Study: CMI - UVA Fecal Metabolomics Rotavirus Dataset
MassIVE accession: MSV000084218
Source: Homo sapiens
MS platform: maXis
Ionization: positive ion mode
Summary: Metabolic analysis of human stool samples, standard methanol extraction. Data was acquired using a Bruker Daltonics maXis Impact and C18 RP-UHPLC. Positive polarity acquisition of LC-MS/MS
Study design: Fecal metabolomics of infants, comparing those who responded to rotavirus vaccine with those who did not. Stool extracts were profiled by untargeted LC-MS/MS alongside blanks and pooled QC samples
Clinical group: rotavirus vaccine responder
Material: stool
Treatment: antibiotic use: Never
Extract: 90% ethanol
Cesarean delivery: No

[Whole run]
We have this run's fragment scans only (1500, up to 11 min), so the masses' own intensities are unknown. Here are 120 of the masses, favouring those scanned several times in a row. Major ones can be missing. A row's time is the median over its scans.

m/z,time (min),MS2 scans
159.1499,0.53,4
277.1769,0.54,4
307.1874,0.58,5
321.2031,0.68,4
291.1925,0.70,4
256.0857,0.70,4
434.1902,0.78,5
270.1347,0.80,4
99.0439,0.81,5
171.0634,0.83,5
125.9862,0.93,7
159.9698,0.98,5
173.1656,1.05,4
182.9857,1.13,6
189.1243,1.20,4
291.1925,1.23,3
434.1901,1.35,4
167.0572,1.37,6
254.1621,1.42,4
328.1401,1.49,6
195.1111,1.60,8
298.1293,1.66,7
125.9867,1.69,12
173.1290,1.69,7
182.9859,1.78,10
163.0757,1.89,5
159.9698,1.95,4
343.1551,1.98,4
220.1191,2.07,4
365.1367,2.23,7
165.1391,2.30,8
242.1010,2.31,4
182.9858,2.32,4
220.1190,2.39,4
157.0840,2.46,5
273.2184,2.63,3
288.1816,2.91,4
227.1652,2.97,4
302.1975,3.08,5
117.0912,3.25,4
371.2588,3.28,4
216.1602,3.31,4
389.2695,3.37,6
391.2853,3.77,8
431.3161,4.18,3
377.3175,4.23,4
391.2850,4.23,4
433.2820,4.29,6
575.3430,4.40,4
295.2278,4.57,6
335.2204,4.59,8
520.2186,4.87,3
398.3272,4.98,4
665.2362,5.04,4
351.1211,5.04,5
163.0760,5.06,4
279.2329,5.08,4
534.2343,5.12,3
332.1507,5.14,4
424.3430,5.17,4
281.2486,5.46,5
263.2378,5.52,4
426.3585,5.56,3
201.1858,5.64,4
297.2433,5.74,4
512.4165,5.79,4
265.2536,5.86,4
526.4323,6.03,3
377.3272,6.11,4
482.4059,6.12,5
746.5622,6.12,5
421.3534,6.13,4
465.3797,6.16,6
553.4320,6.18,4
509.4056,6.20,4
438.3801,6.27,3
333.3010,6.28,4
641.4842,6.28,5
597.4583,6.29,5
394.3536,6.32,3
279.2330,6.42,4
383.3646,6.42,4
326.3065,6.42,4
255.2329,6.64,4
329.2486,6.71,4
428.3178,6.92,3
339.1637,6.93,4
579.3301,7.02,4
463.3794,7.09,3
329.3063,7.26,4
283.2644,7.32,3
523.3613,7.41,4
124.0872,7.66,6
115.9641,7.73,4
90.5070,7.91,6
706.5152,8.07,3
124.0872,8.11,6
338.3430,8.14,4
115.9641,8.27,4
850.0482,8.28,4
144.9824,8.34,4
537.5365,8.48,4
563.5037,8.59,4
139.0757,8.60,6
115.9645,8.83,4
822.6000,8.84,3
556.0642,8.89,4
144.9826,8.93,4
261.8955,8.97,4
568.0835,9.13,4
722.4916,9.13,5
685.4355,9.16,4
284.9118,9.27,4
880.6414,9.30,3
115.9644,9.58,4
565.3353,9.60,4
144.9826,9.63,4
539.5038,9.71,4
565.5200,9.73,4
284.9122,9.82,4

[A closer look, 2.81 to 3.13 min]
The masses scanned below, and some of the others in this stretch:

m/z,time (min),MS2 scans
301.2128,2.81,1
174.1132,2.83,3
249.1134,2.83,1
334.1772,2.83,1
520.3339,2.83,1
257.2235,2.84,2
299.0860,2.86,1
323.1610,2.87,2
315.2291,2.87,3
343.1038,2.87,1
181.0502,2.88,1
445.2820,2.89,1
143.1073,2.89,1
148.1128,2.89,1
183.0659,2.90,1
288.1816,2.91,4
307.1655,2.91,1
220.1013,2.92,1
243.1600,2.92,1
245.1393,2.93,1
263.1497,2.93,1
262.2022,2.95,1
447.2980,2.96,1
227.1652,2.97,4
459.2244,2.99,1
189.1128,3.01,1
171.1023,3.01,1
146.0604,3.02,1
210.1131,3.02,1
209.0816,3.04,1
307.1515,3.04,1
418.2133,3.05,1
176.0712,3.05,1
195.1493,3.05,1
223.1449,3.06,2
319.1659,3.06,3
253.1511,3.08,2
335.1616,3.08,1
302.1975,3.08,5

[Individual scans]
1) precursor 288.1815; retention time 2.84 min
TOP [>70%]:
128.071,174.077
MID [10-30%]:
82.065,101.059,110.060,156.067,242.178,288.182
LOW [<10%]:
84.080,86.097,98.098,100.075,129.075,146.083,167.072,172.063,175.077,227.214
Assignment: Ion C14H26NO5+, likely [M+H]+ of C14H25NO5; structure open. Estimated probability 0.95. Class: Carboxylic acids and derivatives.
Peak assignments:
- 288.182 = precursor
- 174.077 = C7H12NO4+ (loss of C7H14O)
- 156.067 = C7H10NO3+ (loss of C7H16O2)
- 128.071 = C6H10NO2+ (loss of C8H16O3)
- 110.060 = C6H8NO+ (loss of C8H18O4)
- 101.059 = C5H9O2+ (loss of C9H17NO3)
- 98.098 = C6H12N+ (loss of C8H14O5)
- 86.097 = C5H12N+
- 84.080 = C5H10N+
- 82.065 = C5H8N+

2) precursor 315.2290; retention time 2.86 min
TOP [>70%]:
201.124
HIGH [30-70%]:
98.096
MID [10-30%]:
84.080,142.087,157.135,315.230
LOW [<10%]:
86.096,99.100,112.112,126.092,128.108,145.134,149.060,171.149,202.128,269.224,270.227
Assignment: Tentative composition C16H31N2O4+. Estimated probability 0.77.
Peak assignments:
- 315.230 = precursor
- 269.224 = C15H29N2O2+ (loss of CH2O2)
- 201.124 = C9H17N2O3+ (loss of C7H14O)
- 171.149 = C9H19N2O+ (loss of C7H12O3)
- 157.135 = C8H17N2O+ (loss of C8H14O3)
- 142.087 = C7H12NO2+ (loss of C9H19NO2)
- 128.108 = C7H14NO+ (loss of C9H17NO3)
- 126.092 = C7H12NO+ (loss of C9H19NO3)
- 98.096 = C6H12N+
- 86.096 = C5H12N+
- 84.080 = C5H10N+

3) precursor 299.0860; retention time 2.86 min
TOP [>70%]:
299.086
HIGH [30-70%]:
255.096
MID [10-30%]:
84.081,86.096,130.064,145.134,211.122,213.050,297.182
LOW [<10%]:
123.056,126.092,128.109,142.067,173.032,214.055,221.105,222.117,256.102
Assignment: Losses from the precursor: CO2 to 255.096. Low-mass fragments fit 123.056 C6H7N2O+, 84.081 C5H10N+. Commonly read as 84.081 (lysine or pipecolate immonium), though other structures fit.

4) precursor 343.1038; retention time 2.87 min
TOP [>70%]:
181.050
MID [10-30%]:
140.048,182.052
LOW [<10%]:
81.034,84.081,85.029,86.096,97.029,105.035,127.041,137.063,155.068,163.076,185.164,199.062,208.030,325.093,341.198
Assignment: Ion formula C15H19O9+; adduct and structure open. Estimated probability 0.99.
Peak assignments:
- 325.093 = C15H17O8+ (loss of H2O)
- 181.050 = C9H9O4+ (loss of C6H10O5)
- 163.076 = C10H11O2+ (loss of C5H8O7)
- 140.048 = C7H8O3+•
- 97.029 = C5H5O2+
- 85.029 = C4H5O2+
- 81.034 = C5H5O+

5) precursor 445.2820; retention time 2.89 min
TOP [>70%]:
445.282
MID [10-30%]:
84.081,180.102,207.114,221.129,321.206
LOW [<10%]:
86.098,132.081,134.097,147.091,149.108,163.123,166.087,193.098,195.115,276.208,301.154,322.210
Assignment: Low-mass fragments fit 163.123 C10H15N2+, 149.108 C9H13N2+, 134.097 C9H12N+, 132.081 C9H10N+, 84.081 C5H10N+. Commonly read as 84.081 (lysine or pipecolate immonium), though other structures fit. Ranked ion formulas (unconfirmed): C24H37N4O4+, score 0.11.

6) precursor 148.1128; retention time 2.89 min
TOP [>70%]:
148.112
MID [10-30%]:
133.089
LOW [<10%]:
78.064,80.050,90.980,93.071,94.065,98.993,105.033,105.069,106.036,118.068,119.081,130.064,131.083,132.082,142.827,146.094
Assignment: Ion C10H14N+, likely [M+H]+ of C10H13N; structure open.

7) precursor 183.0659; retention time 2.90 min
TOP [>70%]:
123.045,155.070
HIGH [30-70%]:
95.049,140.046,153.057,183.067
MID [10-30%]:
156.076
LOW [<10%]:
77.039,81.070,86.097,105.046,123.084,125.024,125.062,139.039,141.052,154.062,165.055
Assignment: Ion C9H11O4+, likely [M+H]+ of C9H10O4; structure open. A better scan would help confirm this. Estimated probability 0.92.
Peak assignments:
- 183.067 = precursor
- 165.055 = C9H9O3+ (loss of H2O)
- 155.070 = C8H11O3+ (loss of CO)
- 140.046 = C7H8O3+•
- 139.039 = C7H7O3+ (loss of C2H4O)
- 125.024 = C6H5O3+ (loss of C3H6O)
- 123.045 = C7H7O2+ (loss of C2H4O2)
- 95.049 = C6H7O+ (loss of C3H4O3)
- 81.070 = C6H9+ (loss of C3H2O4)
- 77.039 = C6H5+ (loss of C3H6O4)
Chance of each structure for C9H10O4 [M+H]+:
- Syringaldehyde, COc1cc(C=O)cc(OC)c1O (0.26)
- 5-hydroxy-2,4-dimethoxybenzaldehyde, COc1cc(OC)c(C=O)cc1O (0.03)
- 4-hydroxy-2,5-dimethoxybenzaldehyde, COc1cc(C=O)c(OC)cc1O (0.03)
- other (0.68)

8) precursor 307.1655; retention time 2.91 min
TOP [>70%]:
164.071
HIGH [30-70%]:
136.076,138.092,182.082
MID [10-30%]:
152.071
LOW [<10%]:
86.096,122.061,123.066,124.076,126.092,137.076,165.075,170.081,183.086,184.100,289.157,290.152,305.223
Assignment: Ion formula C16H23N2O4+; adduct and structure open. Estimated probability 0.99.
Peak assignments:
- 182.082 = C9H12NO3+ (loss of C7H11NO)
- 170.081 = C8H12NO3+ (loss of C8H11NO)
- 164.071 = C9H10NO2+ (loss of C7H13NO2)
- 152.071 = C8H10NO2+ (loss of C8H13NO2)
- 138.092 = C8H12NO+ (loss of C8H11NO3)
- 136.076 = C8H10NO+ (loss of C8H13NO3)
- 126.092 = C7H12NO+ (loss of C9H11NO3)
- 124.076 = C7H10NO+ (loss of C9H13NO3)
- 86.096 = C5H12N+

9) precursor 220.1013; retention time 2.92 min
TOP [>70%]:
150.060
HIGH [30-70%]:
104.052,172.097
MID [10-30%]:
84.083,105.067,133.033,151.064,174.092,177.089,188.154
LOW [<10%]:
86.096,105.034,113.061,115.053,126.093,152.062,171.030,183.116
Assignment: Ion C9H18NO3S+, likely [M+H]+ of C9H17NO3S; structure open. Much of the strong signal is not assigned to this ion.

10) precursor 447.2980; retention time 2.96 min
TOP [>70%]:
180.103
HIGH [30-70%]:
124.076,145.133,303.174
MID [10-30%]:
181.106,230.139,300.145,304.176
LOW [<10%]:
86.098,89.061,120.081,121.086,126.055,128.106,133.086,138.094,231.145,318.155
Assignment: Low-mass fragments fit 121.086 C5H13O3+, 120.081 C8H10N+, 89.061 C4H9O2+. Ranked ion formulas (unconfirmed): C24H39N4O4+, score 0.08.

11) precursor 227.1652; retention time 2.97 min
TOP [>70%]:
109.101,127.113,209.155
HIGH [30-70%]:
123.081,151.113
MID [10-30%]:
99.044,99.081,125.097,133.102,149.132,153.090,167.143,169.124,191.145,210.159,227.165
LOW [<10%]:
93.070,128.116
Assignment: Ion C13H23O3+, likely [M+H]+ of C13H22O3; structure open. Estimated probability 0.90.
Peak assignments:
- 227.165 = precursor
- 209.155 = C13H21O2+ (loss of H2O)
- 167.143 = C11H19O+ (loss of C2H4O2)
- 151.113 = C10H15O+ (loss of C3H8O2)
- 149.132 = C11H17+ (loss of C2H6O3)
- 133.102 = C10H13+
- 127.113 = C8H15O+ (loss of C5H8O2)
- 125.097 = C8H13O+ (loss of C5H10O2)
- 123.081 = C8H11O+ (loss of C5H12O2)
- 109.101 = C8H13+ (loss of C5H10O3)
- 99.081 = C6H11O+ (loss of C7H12O2)
- 99.044 = C5H7O2+ (loss of C8H16O)
- 93.070 = C7H9+ (loss of C6H14O3)
Chance of each structure for C13H22O3 [M+H]+:
- 6,6-dimethyl-2,5,10-undecanetrione, CC(=O)CCCC(C)(C)C(=O)CCC(C)=O (0.19)
- other (0.81)

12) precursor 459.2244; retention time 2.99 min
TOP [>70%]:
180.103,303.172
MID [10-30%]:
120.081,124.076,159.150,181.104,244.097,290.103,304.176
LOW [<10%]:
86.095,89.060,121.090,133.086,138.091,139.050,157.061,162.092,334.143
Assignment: Low-mass fragments fit 159.150 C8H19N2O+, 157.061 C6H9N2O3+, 124.076 C7H10NO+, 120.081 C8H10N+, 89.060 C4H9O2+.

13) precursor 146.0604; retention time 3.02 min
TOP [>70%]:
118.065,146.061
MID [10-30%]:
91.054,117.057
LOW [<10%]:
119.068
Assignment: Ion formula C9H8NO+; adduct and structure open. Estimated probability 1.00.
Peak assignments:
- 146.061 = precursor
- 118.065 = C8H8N+ (loss of CO)
- 117.057 = C8H7N+•
- 91.054 = C7H7+ (loss of C2HNO)

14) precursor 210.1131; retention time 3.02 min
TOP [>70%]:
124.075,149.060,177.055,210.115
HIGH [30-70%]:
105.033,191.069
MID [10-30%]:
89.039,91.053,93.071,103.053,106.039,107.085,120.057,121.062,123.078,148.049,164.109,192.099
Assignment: Losses from the precursor: CH2O2 to 164.109. Ranked ion formulas (unconfirmed): C11H16NO3+, score 0.83. Top candidate: [M+H]+ of C11H15NO3. If C11H16NO3+: peaks explained: 149.060 C9H9O2+, 124.075 C7H10NO+, 105.033 C7H5O+, 93.071 C7H9+, 89.039 C7H5+.

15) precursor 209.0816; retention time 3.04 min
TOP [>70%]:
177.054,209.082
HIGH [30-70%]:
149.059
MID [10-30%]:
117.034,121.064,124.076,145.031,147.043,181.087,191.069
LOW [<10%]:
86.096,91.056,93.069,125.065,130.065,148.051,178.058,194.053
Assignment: Losses from the precursor: CO to 181.087, CH4O to 177.054, C2H4O2 to 149.059. Low-mass fragments fit 130.065 C9H8N+.

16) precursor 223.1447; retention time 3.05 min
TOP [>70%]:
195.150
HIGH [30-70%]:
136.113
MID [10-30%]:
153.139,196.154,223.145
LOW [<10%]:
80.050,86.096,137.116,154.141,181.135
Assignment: Ion formula C12H19N2O2+; adduct and structure open. Estimated probability 1.00. Class: Organooxygen compounds.
Peak assignments:
- 223.145 = precursor
- 195.150 = C11H19N2O+ (loss of CO)
- 181.135 = C10H17N2O+ (loss of C2H2O)
- 153.139 = C9H17N2+ (loss of C3H2O2)
- 136.113 = C9H14N+ (loss of C3H5NO2)
- 86.096 = C5H12N+ (loss of C7H7NO2)
- 80.050 = C5H6N+ (loss of C7H13NO2)

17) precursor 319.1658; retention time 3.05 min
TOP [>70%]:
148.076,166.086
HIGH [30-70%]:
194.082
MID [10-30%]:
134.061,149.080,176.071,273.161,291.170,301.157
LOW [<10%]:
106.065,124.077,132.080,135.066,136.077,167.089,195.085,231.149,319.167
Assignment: Ion C17H23N2O4+, likely [M+H]+ of C17H22N2O4; structure open. Estimated probability 0.86.
Peak assignments:
- 319.167 = precursor
- 301.157 = C17H21N2O3+ (loss of H2O)
- 291.170 = C16H23N2O3+ (loss of CO)
- 273.161 = C16H21N2O2+ (loss of CH2O2)
- 231.149 = C14H19N2O+ (loss of C3H4O3)
- 194.082 = C10H12NO3+ (loss of C7H11NO)
- 176.071 = C10H10NO2+ (loss of C7H13NO2)
- 166.086 = C9H12NO2+ (loss of C8H11NO2)
- 148.076 = C9H10NO+ (loss of C8H13NO3)
- 136.077 = C8H10NO+ (loss of C9H13NO3)
- 134.061 = C8H8NO+ (loss of C9H15NO3)
- 132.080 = C9H10N+ (loss of C8H13NO4)
- 124.077 = C7H10NO+ (loss of C10H13NO3)
- 106.065 = C7H8N+

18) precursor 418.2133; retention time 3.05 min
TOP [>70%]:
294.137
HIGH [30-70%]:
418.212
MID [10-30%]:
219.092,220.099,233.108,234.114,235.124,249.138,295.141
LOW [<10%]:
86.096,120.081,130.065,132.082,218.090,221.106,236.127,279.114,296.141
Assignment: Tentative composition C25H28N3O3+. Estimated probability 0.66.
Peak assignments:
- 418.212 = precursor
- 294.137 = C18H18N2O2+•
- 279.114 = C17H15N2O2+ (loss of C8H13NO)
- 235.124 = C16H15N2+ (loss of C9H13NO3)
- 234.114 = C13H16NO3+ (loss of C12H12N2)
- 233.108 = C16H13N2+ (loss of C9H15NO3)
- 219.092 = C15H11N2+ (loss of C10H17NO3)
- 130.065 = C9H8N+
- 120.081 = C8H10N+
Chance of each structure:
- Milveterol, O=CNc1cc(C(O)CNCCc2ccc(NCC(O)c3ccccc3)cc2)ccc1O as [M+H-H2O]+ (0.10)
- CCc1cc(C(=O)OOCc2ccccc2)c(C)nc1-c1ccc2c(ccn2C)c1 as [M+NH4]+ (0.04)
- other (0.86)

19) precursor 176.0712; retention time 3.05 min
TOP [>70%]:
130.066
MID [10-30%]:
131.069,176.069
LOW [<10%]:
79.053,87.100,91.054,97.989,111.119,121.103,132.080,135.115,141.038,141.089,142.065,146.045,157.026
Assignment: Ion C10H10NO2+, likely [M+H]+ of C10H9NO2; structure open. Estimated probability 0.91.
Peak assignments:
- 176.069 = precursor
- 130.066 = C9H8N+ (loss of CH2O2)

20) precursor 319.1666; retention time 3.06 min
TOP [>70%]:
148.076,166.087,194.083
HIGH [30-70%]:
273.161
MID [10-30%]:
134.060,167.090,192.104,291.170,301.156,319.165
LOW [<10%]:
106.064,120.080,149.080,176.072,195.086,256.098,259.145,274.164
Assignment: Ion C17H23N2O4+, likely [M+H]+ of C17H22N2O4; structure open. Estimated probability 0.95.
Peak assignments:
- 319.165 = precursor
- 301.156 = C17H21N2O3+ (loss of H2O)
- 291.170 = C16H23N2O3+ (loss of CO)
- 273.161 = C16H21N2O2+ (loss of CH2O2)
- 259.145 = C15H19N2O2+ (loss of C2H4O2)
- 256.098 = C15H14NO3+
- 176.072 = C10H10NO2+ (loss of C7H13NO2)
- 166.087 = C9H12NO2+ (loss of C8H11NO2)
- 148.076 = C9H10NO+ (loss of C8H13NO3)
- 134.060 = C8H8NO+ (loss of C9H15NO3)

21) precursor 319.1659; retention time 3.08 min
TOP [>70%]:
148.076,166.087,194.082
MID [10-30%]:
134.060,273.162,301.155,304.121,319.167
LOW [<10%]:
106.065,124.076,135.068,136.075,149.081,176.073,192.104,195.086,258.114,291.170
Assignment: Ion C17H23N2O4+, likely [M+H]+ of C17H22N2O4; structure open. Estimated probability 0.95.
Peak assignments:
- 319.167 = precursor
- 301.155 = C17H21N2O3+ (loss of H2O)
- 291.170 = C16H23N2O3+ (loss of CO)
- 258.114 = C15H16NO3+ (loss of C2H7NO)
- 194.082 = C10H12NO3+ (loss of C7H11NO)
- 166.087 = C9H12NO2+ (loss of C8H11NO2)
- 148.076 = C9H10NO+ (loss of C8H13NO3)
- 134.060 = C8H8NO+ (loss of C9H15NO3)
- 124.076 = C7H10NO+ (loss of C10H13NO3)
- 106.065 = C7H8N+

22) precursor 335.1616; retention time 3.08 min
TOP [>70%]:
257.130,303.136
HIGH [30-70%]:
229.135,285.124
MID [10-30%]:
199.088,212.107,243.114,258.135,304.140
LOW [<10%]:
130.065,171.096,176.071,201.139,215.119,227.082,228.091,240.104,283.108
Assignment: Ion C17H23N2O5+, likely [M+H]+ of C17H22N2O5; structure open. Estimated probability 0.74.
Peak assignments:
- 303.136 = C16H19N2O4+ (loss of CH4O)
- 285.124 = C16H17N2O3+
- 283.108 = C16H15N2O3+
- 257.130 = C15H17N2O2+ (loss of C2H6O3)
- 243.114 = C14H15N2O2+ (loss of C3H8O3)
- 229.135 = C14H17N2O+ (loss of C3H6O4)
- 215.119 = C13H15N2O+ (loss of C4H8O4)
- 212.107 = C14H14NO+ (loss of C3H9NO4)
- 201.139 = C13H17N2+ (loss of C4H6O5)
- 176.071 = C10H10NO2+ (loss of C7H13NO3)
- 130.065 = C9H8N+

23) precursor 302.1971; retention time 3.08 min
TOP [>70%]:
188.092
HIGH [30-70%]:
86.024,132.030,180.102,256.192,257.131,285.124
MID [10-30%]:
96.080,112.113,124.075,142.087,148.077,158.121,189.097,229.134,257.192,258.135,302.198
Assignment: Ion C15H28NO5+, likely [M+H]+ of C15H27NO5; structure open. Estimated probability 0.92. Class: Carboxylic acids and derivatives.
Peak assignments:
- 302.198 = precursor
- 256.192 = C14H26NO3+ (loss of CH2O2)
- 188.092 = C8H14NO4+ (loss of C7H14O)
- 142.087 = C7H12NO2+ (loss of C8H16O3)
- 132.030 = C4H6NO4+ (loss of C11H22O)
- 124.075 = C7H10NO+ (loss of C8H18O4)
- 112.113 = C7H14N+ (loss of C8H14O5)
- 96.080 = C6H10N+
- 86.024 = C3H4NO2+

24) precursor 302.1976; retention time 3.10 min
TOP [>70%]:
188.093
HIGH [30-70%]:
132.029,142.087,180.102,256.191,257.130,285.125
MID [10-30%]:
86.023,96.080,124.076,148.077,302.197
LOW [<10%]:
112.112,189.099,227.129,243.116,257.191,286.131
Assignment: Ion C15H28NO5+, likely [M+H]+ of C15H27NO5; structure open. Estimated probability 0.92.
Peak assignments:
- 302.197 = precursor
- 256.191 = C14H26NO3+ (loss of CH2O2)
- 227.129 = C12H19O4+ (loss of C3H9NO)
- 188.093 = C8H14NO4+ (loss of C7H14O)
- 142.087 = C7H12NO2+ (loss of C8H16O3)
- 132.029 = C4H6NO4+ (loss of C11H22O)
- 124.076 = C7H10NO+ (loss of C8H18O4)
- 112.112 = C7H14N+ (loss of C8H14O5)
- 96.080 = C6H10N+
- 86.023 = C3H4NO2+

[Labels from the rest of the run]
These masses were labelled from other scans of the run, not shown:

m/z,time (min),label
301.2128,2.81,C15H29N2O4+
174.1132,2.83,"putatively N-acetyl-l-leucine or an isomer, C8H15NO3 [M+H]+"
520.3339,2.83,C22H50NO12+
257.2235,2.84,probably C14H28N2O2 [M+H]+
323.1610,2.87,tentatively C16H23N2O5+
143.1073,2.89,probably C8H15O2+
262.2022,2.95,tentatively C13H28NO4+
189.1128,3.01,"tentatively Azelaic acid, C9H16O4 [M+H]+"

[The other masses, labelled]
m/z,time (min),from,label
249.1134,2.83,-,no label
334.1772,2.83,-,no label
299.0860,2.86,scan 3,no label
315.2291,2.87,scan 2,tentatively C16H31N2O4+
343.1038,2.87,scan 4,C15H19O9+
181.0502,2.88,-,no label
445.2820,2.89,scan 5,no label
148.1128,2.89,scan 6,probably C10H13N [M+H]+
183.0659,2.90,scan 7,probably C9H10O4 [M+H]+
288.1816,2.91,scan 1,probably C14H25NO5 [M+H]+
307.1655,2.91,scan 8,C16H23N2O4+
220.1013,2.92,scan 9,probably C9H17NO3S [M+H]+ (the spectrum may be mixed)
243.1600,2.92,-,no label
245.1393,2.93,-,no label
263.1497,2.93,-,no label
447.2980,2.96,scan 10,no label
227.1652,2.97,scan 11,probably C13H22O3 [M+H]+
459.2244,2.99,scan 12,no label
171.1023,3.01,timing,probably [M+H-H2O]+ of the molecule that gives 189.1128 (tentatively Azelaic acid)
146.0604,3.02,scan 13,C9H8NO+
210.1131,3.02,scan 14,no label
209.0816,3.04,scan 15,no label
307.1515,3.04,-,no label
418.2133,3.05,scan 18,tentatively C25H28N3O3+
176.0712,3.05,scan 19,probably C10H9NO2 [M+H]+
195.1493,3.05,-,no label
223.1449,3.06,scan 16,C12H19N2O2+
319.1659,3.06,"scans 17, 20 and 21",probably C17H22N2O4 [M+H]+
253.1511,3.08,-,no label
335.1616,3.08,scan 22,probably C17H22N2O5 [M+H]+
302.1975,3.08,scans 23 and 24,probably C15H27NO5 [M+H]+

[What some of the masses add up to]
- At 3.01 min, 2 masses probably come from one molecule, tentatively Azelaic acid (C9H16O4): 189.1128 [M+H]+ and 171.1023 [M+H-H2O]+.